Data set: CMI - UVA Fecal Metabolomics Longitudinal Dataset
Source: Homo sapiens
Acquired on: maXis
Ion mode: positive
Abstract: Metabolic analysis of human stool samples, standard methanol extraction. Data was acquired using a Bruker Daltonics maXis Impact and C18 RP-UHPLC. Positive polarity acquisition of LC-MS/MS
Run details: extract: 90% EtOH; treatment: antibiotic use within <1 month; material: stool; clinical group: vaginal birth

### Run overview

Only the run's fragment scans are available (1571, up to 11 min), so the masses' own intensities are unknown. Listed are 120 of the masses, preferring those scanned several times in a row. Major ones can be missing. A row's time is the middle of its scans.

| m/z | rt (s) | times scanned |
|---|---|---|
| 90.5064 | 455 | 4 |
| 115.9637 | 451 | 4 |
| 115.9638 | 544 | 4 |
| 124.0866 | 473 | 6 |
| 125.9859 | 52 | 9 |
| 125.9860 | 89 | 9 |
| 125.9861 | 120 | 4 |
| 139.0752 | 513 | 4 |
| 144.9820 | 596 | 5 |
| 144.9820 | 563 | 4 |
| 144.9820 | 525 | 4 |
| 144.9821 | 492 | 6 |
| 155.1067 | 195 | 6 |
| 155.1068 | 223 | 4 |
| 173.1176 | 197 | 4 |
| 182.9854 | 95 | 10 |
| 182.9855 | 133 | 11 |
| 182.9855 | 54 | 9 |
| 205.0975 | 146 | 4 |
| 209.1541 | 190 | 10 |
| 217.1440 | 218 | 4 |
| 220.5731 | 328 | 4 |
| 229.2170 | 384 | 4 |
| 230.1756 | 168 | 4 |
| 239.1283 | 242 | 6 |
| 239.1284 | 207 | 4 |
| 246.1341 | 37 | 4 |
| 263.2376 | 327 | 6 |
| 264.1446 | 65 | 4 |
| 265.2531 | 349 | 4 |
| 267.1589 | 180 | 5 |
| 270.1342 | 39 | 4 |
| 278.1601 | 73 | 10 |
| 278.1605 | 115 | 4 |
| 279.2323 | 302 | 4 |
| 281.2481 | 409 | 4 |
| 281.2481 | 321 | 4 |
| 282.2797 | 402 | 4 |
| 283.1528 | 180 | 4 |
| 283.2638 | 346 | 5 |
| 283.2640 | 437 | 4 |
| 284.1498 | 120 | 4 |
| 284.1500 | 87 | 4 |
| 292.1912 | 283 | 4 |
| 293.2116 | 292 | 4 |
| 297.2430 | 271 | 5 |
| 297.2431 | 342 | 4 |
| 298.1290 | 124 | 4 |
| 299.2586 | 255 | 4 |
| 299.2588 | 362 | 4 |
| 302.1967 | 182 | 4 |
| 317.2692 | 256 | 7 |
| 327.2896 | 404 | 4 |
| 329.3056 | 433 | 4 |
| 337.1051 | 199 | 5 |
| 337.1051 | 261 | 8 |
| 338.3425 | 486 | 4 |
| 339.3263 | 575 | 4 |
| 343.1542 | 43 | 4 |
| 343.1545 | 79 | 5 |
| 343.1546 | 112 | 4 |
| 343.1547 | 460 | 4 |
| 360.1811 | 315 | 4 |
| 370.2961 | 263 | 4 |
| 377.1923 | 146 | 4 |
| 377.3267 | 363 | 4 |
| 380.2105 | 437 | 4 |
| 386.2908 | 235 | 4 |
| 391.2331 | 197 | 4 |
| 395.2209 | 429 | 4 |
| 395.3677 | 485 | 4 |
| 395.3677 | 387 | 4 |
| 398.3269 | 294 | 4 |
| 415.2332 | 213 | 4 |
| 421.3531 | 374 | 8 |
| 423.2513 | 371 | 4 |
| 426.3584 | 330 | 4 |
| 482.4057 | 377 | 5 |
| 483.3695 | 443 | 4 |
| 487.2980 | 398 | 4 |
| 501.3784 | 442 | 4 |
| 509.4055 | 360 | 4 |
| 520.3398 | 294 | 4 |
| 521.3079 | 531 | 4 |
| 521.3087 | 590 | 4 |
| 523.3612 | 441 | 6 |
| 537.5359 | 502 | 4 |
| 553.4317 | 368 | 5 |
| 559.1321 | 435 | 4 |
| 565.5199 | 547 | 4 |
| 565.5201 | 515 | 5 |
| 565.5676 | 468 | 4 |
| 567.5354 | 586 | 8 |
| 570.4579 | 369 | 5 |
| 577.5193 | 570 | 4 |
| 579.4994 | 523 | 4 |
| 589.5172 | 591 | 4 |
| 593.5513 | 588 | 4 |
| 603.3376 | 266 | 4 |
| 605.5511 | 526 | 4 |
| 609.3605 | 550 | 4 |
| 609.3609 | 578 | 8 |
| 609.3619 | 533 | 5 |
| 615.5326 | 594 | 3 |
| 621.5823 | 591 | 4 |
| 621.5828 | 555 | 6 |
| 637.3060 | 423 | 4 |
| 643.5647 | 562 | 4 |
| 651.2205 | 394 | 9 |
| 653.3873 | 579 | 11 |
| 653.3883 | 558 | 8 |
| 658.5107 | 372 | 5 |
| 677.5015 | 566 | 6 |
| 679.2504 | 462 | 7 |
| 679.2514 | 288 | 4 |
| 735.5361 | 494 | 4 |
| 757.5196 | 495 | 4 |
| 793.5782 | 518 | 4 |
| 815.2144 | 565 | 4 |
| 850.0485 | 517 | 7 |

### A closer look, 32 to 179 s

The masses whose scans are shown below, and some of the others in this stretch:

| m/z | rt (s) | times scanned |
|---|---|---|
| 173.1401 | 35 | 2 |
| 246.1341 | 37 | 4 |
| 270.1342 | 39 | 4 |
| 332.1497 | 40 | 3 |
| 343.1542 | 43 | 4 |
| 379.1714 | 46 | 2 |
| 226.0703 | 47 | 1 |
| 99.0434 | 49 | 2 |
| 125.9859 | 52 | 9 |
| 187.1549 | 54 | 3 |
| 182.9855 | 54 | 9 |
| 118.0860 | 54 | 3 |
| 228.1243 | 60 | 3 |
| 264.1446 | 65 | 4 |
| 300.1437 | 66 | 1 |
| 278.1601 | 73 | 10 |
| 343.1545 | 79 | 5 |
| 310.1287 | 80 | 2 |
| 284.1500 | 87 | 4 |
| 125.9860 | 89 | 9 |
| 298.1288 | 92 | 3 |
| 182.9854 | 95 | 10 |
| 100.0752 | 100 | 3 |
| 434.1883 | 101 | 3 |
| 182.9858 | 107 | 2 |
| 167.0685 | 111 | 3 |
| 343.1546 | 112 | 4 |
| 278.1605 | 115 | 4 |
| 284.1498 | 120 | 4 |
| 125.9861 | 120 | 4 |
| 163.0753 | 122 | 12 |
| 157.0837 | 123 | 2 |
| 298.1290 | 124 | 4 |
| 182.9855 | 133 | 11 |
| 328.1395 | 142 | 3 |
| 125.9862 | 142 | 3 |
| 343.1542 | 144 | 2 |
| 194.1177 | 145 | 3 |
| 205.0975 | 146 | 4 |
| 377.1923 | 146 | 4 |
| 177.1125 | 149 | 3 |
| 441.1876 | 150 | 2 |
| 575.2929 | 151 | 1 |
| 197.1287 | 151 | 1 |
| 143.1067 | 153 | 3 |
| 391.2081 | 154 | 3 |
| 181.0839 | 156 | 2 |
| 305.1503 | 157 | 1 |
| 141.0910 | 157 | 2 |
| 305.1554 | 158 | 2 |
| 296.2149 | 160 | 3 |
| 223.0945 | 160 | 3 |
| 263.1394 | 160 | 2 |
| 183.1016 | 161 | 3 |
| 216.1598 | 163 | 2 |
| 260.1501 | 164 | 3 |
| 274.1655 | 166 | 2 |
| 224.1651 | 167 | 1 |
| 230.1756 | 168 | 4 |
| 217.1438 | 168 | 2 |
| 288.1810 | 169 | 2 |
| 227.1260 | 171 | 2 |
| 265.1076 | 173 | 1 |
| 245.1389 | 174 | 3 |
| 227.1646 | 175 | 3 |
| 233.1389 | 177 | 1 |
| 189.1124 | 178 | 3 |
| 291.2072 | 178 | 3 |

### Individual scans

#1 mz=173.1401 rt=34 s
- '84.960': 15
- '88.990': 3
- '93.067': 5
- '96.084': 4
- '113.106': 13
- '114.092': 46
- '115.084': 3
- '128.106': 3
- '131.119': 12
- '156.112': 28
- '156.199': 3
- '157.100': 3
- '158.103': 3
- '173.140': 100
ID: [M+H]+ of C7H16N4O; best candidate, uncertain: Acetylagmatine, CC(=O)NCCCCNC(=N)N. A better scan would help confirm this.
Peak formulas, by exact mass:
  113.106 C6H13N2+
  114.092 C6H12NO+
  156.112 C7H14N3O+
  173.140 precursor
Candidates for C7H16N4O [M+H]+, with the chance of each:
  Acetylagmatine, CC(=O)NCCCCNC(=N)N (61%)
  none of these (39%)

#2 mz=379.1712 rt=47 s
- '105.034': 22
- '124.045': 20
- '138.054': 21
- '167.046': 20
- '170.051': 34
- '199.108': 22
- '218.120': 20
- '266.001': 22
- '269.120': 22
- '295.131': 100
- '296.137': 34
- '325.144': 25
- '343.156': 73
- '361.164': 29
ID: Precursor loses C6H12O6 to 199.108. Formula: undetermined. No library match.

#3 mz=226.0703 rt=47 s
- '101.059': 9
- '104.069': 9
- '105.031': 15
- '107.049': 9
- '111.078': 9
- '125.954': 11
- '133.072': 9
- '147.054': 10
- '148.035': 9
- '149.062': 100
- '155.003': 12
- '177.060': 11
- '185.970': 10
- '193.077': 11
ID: By mass alone: 107.049 C7H7O+, 101.059 C5H9O2+. Formula: undetermined. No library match.

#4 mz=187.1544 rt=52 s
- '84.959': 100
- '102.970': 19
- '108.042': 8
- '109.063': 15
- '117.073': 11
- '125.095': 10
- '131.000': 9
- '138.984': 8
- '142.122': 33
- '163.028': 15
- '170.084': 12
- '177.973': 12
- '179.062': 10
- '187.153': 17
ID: By mass alone: 142.122 C8H16NO+. Formula: undetermined. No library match.

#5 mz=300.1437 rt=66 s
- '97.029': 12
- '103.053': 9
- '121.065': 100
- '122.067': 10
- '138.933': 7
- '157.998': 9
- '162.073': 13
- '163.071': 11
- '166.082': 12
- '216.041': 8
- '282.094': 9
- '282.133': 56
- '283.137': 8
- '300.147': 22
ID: Best ion formula, uncertain: C14H22NO6+. A better scan would help confirm this.
Peak formulas, by exact mass:
  97.029 C5H5O2+
  103.053 C8H7+
  121.065 C8H9O+
  282.133 C14H20NO5+
  300.147 precursor
Candidates for C14H21NO6 [M+H]+, with the chance of each:
  O=CC(NCCc1ccccc1O)C(O)C(O)C(O)CO (10%)
  none of these (90%)

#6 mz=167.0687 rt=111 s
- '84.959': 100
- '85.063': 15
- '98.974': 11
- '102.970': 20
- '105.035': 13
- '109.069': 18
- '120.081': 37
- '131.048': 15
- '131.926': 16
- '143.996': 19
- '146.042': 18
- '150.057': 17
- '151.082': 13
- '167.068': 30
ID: Formula: undetermined. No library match.

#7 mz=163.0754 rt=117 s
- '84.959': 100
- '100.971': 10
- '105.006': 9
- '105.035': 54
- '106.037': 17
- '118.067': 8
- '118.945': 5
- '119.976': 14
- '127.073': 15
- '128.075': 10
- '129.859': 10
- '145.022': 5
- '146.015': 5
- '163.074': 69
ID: Ion formula C10H11O2+; adduct and structure open. A better scan would help confirm this. Some main peaks are unassigned, so the spectrum may be mixed.

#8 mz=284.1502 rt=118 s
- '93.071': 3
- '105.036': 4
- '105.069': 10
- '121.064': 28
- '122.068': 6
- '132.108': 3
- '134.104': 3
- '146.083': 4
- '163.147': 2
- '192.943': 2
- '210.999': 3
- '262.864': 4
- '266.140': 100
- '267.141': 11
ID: Ion formula C14H22NO5+; adduct and structure open. A better scan would help confirm this.

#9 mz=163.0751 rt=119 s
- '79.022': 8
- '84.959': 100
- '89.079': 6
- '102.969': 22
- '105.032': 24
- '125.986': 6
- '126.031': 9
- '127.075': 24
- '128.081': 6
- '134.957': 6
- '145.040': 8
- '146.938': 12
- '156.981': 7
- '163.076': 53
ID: Best ion formula, uncertain: C10H11O2+. A better scan would help confirm this. Some main peaks are unassigned, so the spectrum may be mixed.

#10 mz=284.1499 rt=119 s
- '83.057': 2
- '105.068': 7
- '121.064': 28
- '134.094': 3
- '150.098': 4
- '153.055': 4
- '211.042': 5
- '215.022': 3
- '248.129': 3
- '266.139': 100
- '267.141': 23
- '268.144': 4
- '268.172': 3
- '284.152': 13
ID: Ion formula C14H22NO5+; adduct and structure open. A better scan would help confirm this.

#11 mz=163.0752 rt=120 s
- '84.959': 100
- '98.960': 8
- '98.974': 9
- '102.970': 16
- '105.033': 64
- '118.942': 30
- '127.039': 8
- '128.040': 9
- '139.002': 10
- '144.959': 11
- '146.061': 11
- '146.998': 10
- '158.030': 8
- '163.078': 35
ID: Ion formula C10H11O2+; adduct and structure open. A better scan would help confirm this. Some main peaks are unassigned, so the spectrum may be mixed.

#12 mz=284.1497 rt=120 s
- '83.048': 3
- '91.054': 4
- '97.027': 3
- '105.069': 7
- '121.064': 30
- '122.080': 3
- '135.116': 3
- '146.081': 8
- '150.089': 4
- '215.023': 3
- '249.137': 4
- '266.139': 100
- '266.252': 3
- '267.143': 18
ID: Likely formula C14H21NO5 ([M+H]+, ion C14H22NO5+).
Peak formulas, by exact mass:
  91.054 C7H7+
  105.069 C8H9+
  121.064 C8H9O+
  146.081 C6H12NO3+
  266.139 C14H20NO4+

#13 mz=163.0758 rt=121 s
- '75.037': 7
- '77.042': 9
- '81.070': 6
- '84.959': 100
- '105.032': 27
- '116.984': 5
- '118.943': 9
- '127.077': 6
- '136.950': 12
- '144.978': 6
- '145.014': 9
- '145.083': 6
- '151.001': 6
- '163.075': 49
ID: Ion formula C10H11O2+; adduct and structure open. A better scan would help confirm this. Some main peaks are unassigned, so the spectrum may be mixed.

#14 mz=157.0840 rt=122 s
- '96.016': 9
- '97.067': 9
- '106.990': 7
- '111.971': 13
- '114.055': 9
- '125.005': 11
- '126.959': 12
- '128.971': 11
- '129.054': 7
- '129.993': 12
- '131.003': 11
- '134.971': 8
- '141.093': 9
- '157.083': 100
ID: Best ion formula, uncertain: C6H14NaO3+. The call may need more than this one scan.

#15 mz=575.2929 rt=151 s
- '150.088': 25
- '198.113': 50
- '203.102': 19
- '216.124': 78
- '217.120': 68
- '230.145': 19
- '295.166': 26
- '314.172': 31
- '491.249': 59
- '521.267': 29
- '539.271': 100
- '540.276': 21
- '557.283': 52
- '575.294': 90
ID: Precursor loses 2 H2O to 539.271. Formula: undetermined. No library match.

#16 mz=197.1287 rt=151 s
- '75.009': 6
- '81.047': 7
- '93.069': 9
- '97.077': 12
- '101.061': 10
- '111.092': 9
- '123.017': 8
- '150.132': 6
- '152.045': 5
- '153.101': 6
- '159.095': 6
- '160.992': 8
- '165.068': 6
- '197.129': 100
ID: Best ion formula, uncertain: C10H17N2O2+.

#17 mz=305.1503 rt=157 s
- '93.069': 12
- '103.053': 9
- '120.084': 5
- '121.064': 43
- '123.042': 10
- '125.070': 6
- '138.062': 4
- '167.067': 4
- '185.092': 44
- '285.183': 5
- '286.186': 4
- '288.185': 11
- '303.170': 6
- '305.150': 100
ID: Best ion formula, uncertain: C16H21N2O4+.
Peak formulas, by exact mass:
  93.069 C7H9+
  103.053 C8H7+
  121.064 C8H9O+
  125.070 C6H9N2O+
  185.092 C8H13N2O3+
  305.150 precursor

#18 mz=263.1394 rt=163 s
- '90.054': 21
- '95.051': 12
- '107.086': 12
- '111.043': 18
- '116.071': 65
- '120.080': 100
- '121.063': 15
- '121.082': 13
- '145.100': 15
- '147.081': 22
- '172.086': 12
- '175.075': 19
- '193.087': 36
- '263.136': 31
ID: Likely formula C14H18N2O3 ([M+H]+, ion C14H19N2O3+).
Peak formulas, by exact mass:
  90.054 C3H8NO2+
  107.086 C8H11+
  111.043 C6H7O2+
  116.071 C5H10NO2+
  120.080 C8H10N+
  175.075 C11H11O2+
  263.136 precursor
Candidates for C14H18N2O3 [M+H]+, with the chance of each:
  Reposal, CCC1(C2=CC3CCC(C2)C3)C(=O)NC(=O)NC1=O (25%)
  Methohexital, C=CCC1(C(C)C#CCC)C(=O)NC(=O)N(C)C1=O (6%)
  none of these (69%)

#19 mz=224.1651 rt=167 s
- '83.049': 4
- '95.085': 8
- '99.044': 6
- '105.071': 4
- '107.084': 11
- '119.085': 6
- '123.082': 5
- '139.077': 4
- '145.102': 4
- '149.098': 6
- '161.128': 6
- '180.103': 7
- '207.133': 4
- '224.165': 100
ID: Ion formula C13H22NO2+; adduct and structure open.

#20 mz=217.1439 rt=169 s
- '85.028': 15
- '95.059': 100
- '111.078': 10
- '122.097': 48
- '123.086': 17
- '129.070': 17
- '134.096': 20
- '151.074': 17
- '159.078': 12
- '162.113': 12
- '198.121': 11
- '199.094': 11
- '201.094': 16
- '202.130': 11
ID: Best ion formula, uncertain: C11H21O4+. A better scan would help confirm this.

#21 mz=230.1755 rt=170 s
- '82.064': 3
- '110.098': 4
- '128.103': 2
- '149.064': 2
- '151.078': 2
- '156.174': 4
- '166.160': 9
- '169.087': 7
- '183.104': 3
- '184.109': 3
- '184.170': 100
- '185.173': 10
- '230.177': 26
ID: Likely formula C12H23NO3 ([M+H]+, ion C12H24NO3+). Class: Carboxylic acids and derivatives. A better scan would help confirm this.
Peak formulas, by exact mass:
  184.170 C11H22NO+
  230.177 precursor

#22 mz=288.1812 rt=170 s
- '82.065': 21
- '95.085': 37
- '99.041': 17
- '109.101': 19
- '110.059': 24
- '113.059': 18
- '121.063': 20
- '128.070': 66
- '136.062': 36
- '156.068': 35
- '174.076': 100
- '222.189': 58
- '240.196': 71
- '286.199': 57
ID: Likely formula C14H25NO5 ([M+H]+, ion C14H26NO5+).

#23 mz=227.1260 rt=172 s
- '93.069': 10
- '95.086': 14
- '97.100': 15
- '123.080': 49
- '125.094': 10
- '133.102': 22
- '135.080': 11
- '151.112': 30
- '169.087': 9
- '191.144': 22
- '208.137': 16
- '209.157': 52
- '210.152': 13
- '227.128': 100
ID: By mass alone: 135.080 C9H11O+, 123.080 C8H11O+, 93.069 C7H9+. Formula: undetermined. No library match.

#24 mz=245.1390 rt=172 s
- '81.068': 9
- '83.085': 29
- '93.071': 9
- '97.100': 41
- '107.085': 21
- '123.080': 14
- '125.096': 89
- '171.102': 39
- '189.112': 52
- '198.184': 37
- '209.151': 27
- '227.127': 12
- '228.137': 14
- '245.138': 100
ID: Likely formula C12H20O5 ([M+H]+, ion C12H21O5+).
Peak formulas, by exact mass:
  83.085 C6H11+
  107.085 C8H11+
  123.080 C8H11O+
  125.096 C8H13O+
  171.102 C9H15O3+
  189.112 C9H17O4+
  227.127 C12H19O4+
  245.138 precursor

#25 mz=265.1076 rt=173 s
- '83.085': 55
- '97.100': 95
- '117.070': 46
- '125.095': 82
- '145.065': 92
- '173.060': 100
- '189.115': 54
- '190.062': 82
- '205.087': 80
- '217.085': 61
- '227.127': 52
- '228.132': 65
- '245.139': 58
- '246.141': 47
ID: Ion formula C14H17O5+; adduct and structure open. A better scan would help confirm this.
Peak formulas, by exact mass:
  83.085 C6H11+
  97.100 C7H13+
  117.070 C9H9+
  125.095 C8H13O+
  145.065 C10H9O+
  173.060 C11H9O2+
  190.062 C11H10O3+•
  217.085 C13H13O3+
Candidates for C14H16O5 [M+H]+, with the chance of each:
  Scytalol D, COc1cc(O)c2c(c1)C(O)C(CC(C)=O)CC2=O (6%)
  COC1=CC(=O)C2CC=CC(CC(=O)O)C2(C)C1=O (5%)
  C=CC1C2C(=O)C3(OC)OCC1C3C=C2C(=O)OC (4%)
  none of these (85%)

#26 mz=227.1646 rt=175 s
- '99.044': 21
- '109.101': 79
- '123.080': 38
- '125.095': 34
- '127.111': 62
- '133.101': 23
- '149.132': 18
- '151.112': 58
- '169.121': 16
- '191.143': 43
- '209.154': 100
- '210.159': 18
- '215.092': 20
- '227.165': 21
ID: Likely formula C13H22O3 ([M+H]+, ion C13H23O3+).
Peak formulas, by exact mass:
  99.044 C5H7O2+
  109.101 C8H13+
  123.080 C8H11O+
  125.095 C8H13O+
  127.111 C8H15O+
  133.101 C10H13+
  149.132 C11H17+
  151.112 C10H15O+
  191.143 C13H19O+
  227.165 precursor
Candidates for C13H22O3 [M+H]+, with the chance of each:
  6,6-dimethyl-2,5,10-undecanetrione, CC(=O)CCCC(C)(C)C(=O)CCC(C)=O (19%)
  none of these (81%)

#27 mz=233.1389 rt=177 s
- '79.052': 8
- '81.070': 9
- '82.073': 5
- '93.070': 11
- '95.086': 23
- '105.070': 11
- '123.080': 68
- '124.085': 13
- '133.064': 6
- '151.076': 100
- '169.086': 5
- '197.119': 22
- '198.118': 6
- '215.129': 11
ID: Best ion formula, uncertain: C11H21O5+. The call may need more than this one scan.
Peak formulas, by exact mass:
  81.070 C6H9+
  93.070 C7H9+
  95.086 C7H11+
  105.070 C8H9+
  123.080 C8H11O+
  133.064 C9H9O+
  151.076 C9H11O2+
  169.086 C9H13O3+

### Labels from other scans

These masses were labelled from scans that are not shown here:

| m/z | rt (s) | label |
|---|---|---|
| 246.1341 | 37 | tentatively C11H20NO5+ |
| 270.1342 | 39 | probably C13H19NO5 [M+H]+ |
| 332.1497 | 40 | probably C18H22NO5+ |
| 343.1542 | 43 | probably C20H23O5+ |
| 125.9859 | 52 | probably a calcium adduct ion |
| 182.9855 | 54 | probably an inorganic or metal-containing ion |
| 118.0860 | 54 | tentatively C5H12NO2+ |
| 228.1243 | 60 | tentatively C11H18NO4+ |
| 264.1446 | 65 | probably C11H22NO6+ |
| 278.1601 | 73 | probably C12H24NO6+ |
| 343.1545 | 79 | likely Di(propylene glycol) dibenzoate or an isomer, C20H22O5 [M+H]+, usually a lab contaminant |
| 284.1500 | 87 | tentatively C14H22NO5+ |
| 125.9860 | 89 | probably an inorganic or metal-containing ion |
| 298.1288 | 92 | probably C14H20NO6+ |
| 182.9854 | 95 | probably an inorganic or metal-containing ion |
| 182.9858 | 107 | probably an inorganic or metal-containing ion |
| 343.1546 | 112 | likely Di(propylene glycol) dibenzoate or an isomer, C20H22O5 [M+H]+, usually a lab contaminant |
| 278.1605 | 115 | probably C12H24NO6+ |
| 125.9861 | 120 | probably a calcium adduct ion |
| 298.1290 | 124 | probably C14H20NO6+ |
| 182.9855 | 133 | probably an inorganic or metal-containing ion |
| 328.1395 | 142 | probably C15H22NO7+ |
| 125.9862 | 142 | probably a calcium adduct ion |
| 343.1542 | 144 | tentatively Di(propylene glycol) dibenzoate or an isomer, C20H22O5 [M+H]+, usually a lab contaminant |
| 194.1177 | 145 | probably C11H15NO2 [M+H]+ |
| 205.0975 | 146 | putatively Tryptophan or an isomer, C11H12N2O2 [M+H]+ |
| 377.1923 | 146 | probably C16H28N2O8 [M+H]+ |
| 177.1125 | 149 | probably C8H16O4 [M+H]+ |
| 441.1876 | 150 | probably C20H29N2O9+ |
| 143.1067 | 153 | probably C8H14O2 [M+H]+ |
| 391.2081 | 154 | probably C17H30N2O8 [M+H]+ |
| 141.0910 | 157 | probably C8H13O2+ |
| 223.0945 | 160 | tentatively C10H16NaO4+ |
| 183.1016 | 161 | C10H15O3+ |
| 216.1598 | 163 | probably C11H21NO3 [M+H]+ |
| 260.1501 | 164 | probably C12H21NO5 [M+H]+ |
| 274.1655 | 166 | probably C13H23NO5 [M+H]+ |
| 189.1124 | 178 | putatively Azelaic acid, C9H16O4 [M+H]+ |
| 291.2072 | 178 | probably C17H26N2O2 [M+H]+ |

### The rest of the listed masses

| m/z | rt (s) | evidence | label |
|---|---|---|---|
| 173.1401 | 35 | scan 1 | tentatively Acetylagmatine, C7H16N4O [M+H]+ |
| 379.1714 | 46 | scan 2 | not assigned |
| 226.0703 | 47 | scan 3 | not assigned |
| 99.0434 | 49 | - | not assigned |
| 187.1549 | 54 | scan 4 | not assigned |
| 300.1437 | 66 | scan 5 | tentatively C14H22NO6+ |
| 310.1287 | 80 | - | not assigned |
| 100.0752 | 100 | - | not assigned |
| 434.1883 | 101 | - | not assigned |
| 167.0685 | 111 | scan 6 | not assigned |
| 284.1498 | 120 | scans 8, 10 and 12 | probably C14H21NO5 [M+H]+ |
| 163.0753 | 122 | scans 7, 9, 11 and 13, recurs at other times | probably C10H11O2+ (the spectrum may be mixed) (perhaps background, or a peak's tail) |
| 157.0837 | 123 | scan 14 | tentatively C6H14NaO3+ |
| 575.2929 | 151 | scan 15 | not assigned |
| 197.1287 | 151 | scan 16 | tentatively C10H17N2O2+ |
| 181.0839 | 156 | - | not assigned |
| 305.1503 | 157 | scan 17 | tentatively C16H21N2O4+ |
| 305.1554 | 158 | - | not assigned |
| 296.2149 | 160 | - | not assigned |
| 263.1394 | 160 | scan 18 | probably C14H18N2O3 [M+H]+ |
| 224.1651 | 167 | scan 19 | probably C13H22NO2+ |
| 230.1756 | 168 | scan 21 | probably C12H23NO3 [M+H]+ |
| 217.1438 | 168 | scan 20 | tentatively C11H21O4+ |
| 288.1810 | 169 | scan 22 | probably C14H25NO5 [M+H]+ |
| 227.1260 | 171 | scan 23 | not assigned |
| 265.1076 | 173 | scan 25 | probably C14H17O5+ |
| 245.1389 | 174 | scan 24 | probably C12H20O5 [M+H]+ |
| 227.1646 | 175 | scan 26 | probably C13H22O3 [M+H]+ |
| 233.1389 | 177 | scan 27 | tentatively C11H21O5+ |